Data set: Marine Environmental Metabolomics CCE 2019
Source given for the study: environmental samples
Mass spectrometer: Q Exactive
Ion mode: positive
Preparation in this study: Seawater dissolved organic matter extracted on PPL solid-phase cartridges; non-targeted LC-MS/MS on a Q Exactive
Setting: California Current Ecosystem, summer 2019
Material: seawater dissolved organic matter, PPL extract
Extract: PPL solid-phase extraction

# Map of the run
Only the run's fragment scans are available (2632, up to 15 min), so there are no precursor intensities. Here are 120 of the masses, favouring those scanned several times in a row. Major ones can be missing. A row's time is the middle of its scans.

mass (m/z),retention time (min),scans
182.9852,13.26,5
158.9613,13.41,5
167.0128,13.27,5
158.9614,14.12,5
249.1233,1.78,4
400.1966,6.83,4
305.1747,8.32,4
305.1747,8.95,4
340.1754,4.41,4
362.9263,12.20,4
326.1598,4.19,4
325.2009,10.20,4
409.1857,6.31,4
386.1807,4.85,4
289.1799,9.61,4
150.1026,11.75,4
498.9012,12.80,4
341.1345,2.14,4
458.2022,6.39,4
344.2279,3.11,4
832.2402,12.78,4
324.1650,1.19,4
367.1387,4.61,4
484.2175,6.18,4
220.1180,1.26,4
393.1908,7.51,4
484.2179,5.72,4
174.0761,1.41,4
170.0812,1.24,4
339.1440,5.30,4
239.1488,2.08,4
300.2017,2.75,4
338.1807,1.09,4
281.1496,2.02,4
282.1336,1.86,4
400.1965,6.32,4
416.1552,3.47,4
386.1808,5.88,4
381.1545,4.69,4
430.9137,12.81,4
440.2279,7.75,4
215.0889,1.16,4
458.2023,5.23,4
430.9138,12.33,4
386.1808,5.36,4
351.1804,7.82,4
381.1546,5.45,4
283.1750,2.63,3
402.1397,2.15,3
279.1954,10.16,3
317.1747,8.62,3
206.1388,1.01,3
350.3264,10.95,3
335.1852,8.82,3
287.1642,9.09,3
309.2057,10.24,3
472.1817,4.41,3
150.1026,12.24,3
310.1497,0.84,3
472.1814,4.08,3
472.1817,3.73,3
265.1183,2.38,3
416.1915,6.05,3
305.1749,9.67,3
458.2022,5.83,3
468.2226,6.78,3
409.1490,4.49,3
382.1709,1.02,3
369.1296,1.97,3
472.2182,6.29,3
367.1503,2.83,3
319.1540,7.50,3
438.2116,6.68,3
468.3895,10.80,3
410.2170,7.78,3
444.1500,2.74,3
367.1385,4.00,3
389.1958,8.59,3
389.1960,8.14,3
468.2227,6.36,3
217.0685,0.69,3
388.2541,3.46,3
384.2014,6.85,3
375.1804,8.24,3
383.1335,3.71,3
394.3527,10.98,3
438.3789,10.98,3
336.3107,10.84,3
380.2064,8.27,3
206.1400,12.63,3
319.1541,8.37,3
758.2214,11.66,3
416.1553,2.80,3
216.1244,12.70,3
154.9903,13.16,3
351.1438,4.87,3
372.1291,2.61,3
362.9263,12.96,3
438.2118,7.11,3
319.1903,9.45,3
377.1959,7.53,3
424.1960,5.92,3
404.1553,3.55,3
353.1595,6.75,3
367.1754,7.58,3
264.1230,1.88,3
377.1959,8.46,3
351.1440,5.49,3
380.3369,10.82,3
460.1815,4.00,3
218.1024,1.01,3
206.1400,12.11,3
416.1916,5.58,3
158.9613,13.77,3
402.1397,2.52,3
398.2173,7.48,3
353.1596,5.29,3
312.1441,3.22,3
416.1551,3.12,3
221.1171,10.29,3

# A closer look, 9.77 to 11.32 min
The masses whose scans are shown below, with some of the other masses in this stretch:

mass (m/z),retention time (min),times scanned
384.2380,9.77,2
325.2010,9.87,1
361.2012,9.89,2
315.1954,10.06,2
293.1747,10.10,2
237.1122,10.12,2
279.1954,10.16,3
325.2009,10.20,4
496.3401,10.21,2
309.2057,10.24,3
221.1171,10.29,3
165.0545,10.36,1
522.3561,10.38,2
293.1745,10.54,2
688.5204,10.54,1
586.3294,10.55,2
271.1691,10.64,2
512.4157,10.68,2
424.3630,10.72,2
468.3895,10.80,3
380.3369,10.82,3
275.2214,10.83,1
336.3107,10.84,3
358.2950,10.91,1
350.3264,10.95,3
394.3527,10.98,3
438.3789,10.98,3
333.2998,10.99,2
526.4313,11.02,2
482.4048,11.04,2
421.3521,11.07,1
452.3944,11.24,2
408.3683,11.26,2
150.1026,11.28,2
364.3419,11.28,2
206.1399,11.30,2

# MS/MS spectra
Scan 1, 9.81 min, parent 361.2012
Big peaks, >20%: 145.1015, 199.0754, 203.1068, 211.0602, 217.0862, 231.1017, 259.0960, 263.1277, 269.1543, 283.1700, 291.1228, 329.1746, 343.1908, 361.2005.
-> The ion is C21H29O5+. Estimated probability 1.00.
Peaks: 361.2005 = C21H29O5+ precursor; 343.1908 = C21H27O4+; 291.1228 = C16H19O5+; 283.1700 = C19H23O2+; 269.1543 = C18H21O2+; 231.1017 = C14H15O3+; 217.0862 = C13H13O3+; 211.0602 = C10H11O5+; 203.1068 = C13H15O2+; 199.0754 = C13H11O2+

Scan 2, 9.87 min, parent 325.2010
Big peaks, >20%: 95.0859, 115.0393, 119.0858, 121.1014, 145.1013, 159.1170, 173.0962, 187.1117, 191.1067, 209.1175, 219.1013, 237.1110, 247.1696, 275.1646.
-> Best ion formula, uncertain: C18H29O5+. Estimated probability 0.59.
Peaks: 275.1646 = C17H23O3+; 247.1696 = C16H23O2+; 209.1175 = C12H17O3+; 191.1067 = C12H15O2+; 159.1170 = C12H15+; 121.1014 = C9H13+; 119.0858 = C9H11+; 115.0393 = C5H7O3+; 95.0859 = C7H11+

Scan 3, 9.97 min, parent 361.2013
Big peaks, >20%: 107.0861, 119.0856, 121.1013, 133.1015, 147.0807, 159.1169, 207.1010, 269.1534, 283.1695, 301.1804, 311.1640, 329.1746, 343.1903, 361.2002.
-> The ion is C21H29O5+. Estimated probability 1.00.
Peaks: 361.2002 = C21H29O5+ precursor; 301.1804 = C19H25O3+; 283.1695 = C19H23O2+; 159.1169 = C12H15+; 147.0807 = C10H11O+; 133.1015 = C10H13+; 121.1013 = C9H13+; 119.0856 = C9H11+; 107.0861 = C8H11+

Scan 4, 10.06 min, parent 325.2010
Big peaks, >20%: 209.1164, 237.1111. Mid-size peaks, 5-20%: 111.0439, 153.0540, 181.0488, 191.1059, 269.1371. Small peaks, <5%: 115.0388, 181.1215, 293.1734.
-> The ion is C18H29O5+. This scan alone may not settle the call.

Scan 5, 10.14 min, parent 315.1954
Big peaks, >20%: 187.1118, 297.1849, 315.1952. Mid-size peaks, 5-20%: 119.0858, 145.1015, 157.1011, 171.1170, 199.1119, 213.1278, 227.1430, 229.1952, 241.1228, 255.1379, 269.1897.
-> Tentatively CC(C)c1ccc2c(c1)C(=O)CC1C(C)(C(=O)O)CCCC21C or a related isomer (C20H26O3, [M+H]+). Estimated probability 0.56.
Peaks: 315.1952 = C20H27O3+ precursor; 255.1379 = C17H19O2+; 241.1228 = C16H17O2+; 229.1952 = C17H25+; 227.1430 = C16H19O+; 213.1278 = C15H17O+; 199.1119 = C14H15O+; 187.1118 = C13H15O+; 171.1170 = C13H15+; 157.1011 = C12H13+; 119.0858 = C9H11+
Ranked candidates for C20H26O3 [M+H]+: CC(C)c1ccc2c(c1)C(=O)CC1C(C)(C(=O)O)CCCC21C: 15%; not listed: 85%

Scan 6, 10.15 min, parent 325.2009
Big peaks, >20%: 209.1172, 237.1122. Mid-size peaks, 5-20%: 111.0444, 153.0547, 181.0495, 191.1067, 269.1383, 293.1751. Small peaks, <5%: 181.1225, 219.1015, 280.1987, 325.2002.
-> C18H29O5+; most likely C18H28O5 as [M+H]+. No structure assigned. Estimated probability 0.84.
Peaks: 325.2002 = C18H29O5+ precursor; 293.1751 = C17H25O4+; 237.1122 = C13H17O4+; 209.1172 = C12H17O3+; 191.1067 = C12H15O2+; 181.0495 = C9H9O4+; 153.0547 = C8H9O3+; 111.0444 = C6H7O2+

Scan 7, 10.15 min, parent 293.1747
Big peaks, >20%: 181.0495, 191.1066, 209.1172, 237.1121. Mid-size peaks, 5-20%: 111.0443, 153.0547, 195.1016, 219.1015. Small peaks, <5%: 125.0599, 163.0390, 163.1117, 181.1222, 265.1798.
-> C17H25O4+; most likely C17H24O4 as [M+H]+. No structure assigned. Estimated probability 0.84.
Peaks: 265.1798 = C16H25O3+; 237.1121 = C13H17O4+; 219.1015 = C13H15O3+; 209.1172 = C12H17O3+; 195.1016 = C11H15O3+; 191.1066 = C12H15O2+; 181.1222 = C11H17O2+; 181.0495 = C9H9O4+; 163.1117 = C11H15O+; 163.0390 = C9H7O3+; 153.0547 = C8H9O3+; 125.0599 = C7H9O2+; 111.0443 = C6H7O2+

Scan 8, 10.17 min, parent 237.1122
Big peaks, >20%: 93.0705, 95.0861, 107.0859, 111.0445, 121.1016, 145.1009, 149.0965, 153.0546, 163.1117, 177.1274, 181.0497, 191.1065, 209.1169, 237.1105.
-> The ion is C13H17O4+. Estimated probability 0.99.
Peaks: 237.1105 = C13H17O4+ precursor; 191.1065 = C12H15O2+; 181.0497 = C9H9O4+; 163.1117 = C11H15O+; 153.0546 = C8H9O3+; 149.0965 = C10H13O+; 121.1016 = C9H13+; 111.0445 = C6H7O2+; 107.0859 = C8H11+; 95.0861 = C7H11+; 93.0705 = C7H9+
Ranked candidates for C13H16O4 [M+H]+: CC1(C)CC(=O)C2=C(C1)OC1OC(=O)CC21C: 7%; CC1(C)CC(=O)C2=C(C1)OC1(CCC(=O)O1)C2: 6%; not listed: 87%

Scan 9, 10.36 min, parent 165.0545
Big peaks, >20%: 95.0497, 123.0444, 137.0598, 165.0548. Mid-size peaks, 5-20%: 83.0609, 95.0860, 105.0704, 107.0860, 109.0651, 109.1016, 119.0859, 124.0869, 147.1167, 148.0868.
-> The ion is C9H9O3+. Estimated probability 1.00.
Peaks: 165.0548 = C9H9O3+ precursor; 137.0598 = C8H9O2+; 123.0444 = C7H7O2+; 109.0651 = C7H9O+; 95.0497 = C6H7O+

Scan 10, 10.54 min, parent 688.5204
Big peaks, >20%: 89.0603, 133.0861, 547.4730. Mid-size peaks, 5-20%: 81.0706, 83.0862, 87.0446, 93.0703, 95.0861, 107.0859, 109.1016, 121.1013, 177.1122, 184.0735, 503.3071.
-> C34H74NO12+; most likely C34H70O12 as [M+NH4]+. No structure assigned. Estimated probability 0.93. Likely class: Organooxygen compounds.
Peaks: 503.3071 = C22H47O12+; 177.1122 = C8H17O4+; 133.0861 = C6H13O3+; 121.1013 = C9H13+; 109.1016 = C8H13+; 107.0859 = C8H11+; 95.0861 = C7H11+; 93.0703 = C7H9+; 89.0603 = C4H9O2+; 87.0446 = C4H7O2+; 83.0862 = C6H11+; 81.0706 = C6H9+
Ranked candidates for C34H70O12 [M+NH4]+: CCCCCCCCCCCCOCCOCCOCCOCCOCCOCCOCCOCCOCCOCCOCCO: 50%; not listed: 50%

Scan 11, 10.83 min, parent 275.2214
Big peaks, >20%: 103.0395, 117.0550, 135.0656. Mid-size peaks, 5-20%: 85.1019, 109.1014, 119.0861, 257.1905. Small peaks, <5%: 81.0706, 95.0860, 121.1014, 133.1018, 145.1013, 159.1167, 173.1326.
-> C15H31O4+; most likely C15H30O4 as [M+H]+. No structure assigned. Estimated probability 0.95.
Peaks: 173.1326 = C13H17+; 159.1167 = C12H15+; 135.0656 = C5H11O4+; 133.1018 = C10H13+; 121.1014 = C9H13+; 119.0861 = C9H11+; 117.0550 = C5H9O3+; 109.1014 = C8H13+; 103.0395 = C4H7O3+; 95.0860 = C7H11+; 85.1019 = C6H13+

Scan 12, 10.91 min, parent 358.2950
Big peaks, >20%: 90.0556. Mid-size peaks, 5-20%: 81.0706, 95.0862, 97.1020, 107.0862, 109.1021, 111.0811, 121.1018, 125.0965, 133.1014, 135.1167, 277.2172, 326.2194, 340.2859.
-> The ion is C20H40NO4+. Estimated probability 1.00.
Peaks: 340.2859 = C20H38NO3+; 277.2172 = C18H29O2+; 135.1167 = C10H15+; 133.1014 = C10H13+; 125.0965 = C8H13O+; 121.1018 = C9H13+; 111.0811 = C7H11O+; 109.1021 = C8H13+; 107.0862 = C8H11+; 97.1020 = C7H13+; 95.0862 = C7H11+; 90.0556 = C3H8NO2+; 81.0706 = C6H9+

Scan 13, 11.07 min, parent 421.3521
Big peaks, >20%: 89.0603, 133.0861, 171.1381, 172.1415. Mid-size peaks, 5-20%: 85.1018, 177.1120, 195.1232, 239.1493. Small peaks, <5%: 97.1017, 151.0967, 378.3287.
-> The ion is C23H49O6+. Estimated probability 1.00. Likely class: Organooxygen compounds.
Peaks: 239.1493 = C10H23O6+; 195.1232 = C8H19O5+; 171.1381 = C10H19O2+; 85.1018 = C6H13+

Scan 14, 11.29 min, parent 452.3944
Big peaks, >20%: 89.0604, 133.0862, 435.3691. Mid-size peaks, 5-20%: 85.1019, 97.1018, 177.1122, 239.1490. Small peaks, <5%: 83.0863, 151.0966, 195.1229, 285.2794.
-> C24H54NO6+; most likely C24H50O6 as [M+NH4]+. No structure assigned. Estimated probability 0.96.
Peaks: 435.3691 = C24H51O6+; 239.1490 = C10H23O6+; 151.0966 = C6H15O4+; 97.1018 = C7H13+; 85.1019 = C6H13+; 83.0863 = C6H11+
Ranked candidates for C24H50O6 [M+NH4]+: CCCCCCCCCCCCCCOCCOCCOCCOCCOCCO: 54%; not listed: 46%

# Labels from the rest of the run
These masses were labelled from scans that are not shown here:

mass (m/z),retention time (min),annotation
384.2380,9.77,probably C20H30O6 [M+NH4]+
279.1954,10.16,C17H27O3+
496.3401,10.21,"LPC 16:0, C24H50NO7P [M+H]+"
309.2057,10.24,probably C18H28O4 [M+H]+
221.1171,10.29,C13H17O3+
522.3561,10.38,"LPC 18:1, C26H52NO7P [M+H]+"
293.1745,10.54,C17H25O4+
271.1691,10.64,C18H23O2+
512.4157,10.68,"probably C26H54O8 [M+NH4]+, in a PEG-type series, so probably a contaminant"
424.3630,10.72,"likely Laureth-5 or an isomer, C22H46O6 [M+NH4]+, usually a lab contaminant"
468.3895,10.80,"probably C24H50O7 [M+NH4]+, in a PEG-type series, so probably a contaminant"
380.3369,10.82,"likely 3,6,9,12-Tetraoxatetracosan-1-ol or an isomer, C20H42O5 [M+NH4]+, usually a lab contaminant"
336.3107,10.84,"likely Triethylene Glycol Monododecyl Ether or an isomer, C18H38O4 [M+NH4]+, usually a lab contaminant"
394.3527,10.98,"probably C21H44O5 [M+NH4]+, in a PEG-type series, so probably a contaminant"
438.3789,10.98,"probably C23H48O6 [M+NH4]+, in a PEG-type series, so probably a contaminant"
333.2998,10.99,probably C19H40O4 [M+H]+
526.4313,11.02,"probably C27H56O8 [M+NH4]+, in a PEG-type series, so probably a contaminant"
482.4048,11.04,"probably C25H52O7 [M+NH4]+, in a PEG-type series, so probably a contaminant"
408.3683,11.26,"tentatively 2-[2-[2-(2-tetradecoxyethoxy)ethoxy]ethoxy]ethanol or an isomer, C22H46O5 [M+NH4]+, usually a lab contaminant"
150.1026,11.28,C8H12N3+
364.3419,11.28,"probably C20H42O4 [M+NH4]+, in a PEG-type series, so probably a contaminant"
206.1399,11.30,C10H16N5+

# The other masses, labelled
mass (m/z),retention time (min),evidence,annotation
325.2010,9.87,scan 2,tentatively C18H29O5+
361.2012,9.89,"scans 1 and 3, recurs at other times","C21H29O5+ (perhaps background, or a peak's tail)"
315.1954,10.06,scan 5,"tentatively CC(C)c1ccc2c(c1)C(=O)CC1C(C)(C(=O)O)CCCC21C or an isomer, C20H26O3 [M+H]+"
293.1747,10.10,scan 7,probably C17H24O4 [M+H]+
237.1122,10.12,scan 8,C13H17O4+
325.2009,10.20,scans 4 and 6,probably C18H28O5 [M+H]+
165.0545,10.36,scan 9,C9H9O3+
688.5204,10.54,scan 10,"probably C34H70O12 [M+NH4]+, in a PEG-type series, so probably a contaminant"
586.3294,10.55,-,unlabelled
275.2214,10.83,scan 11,probably C15H30O4 [M+H]+
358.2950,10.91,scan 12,C20H40NO4+
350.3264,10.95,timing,probably [M+NH4]+ of the molecule that gives 333.2998 (C19H40O4)
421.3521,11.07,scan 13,C23H49O6+
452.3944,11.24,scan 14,"probably C24H50O6 [M+NH4]+, in a PEG-type series, so probably a contaminant"

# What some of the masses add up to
- At 10.99 min, 2 masses probably come from one molecule, C19H40O4: 333.2998 [M+H]+ and 350.3264 [M+NH4]+.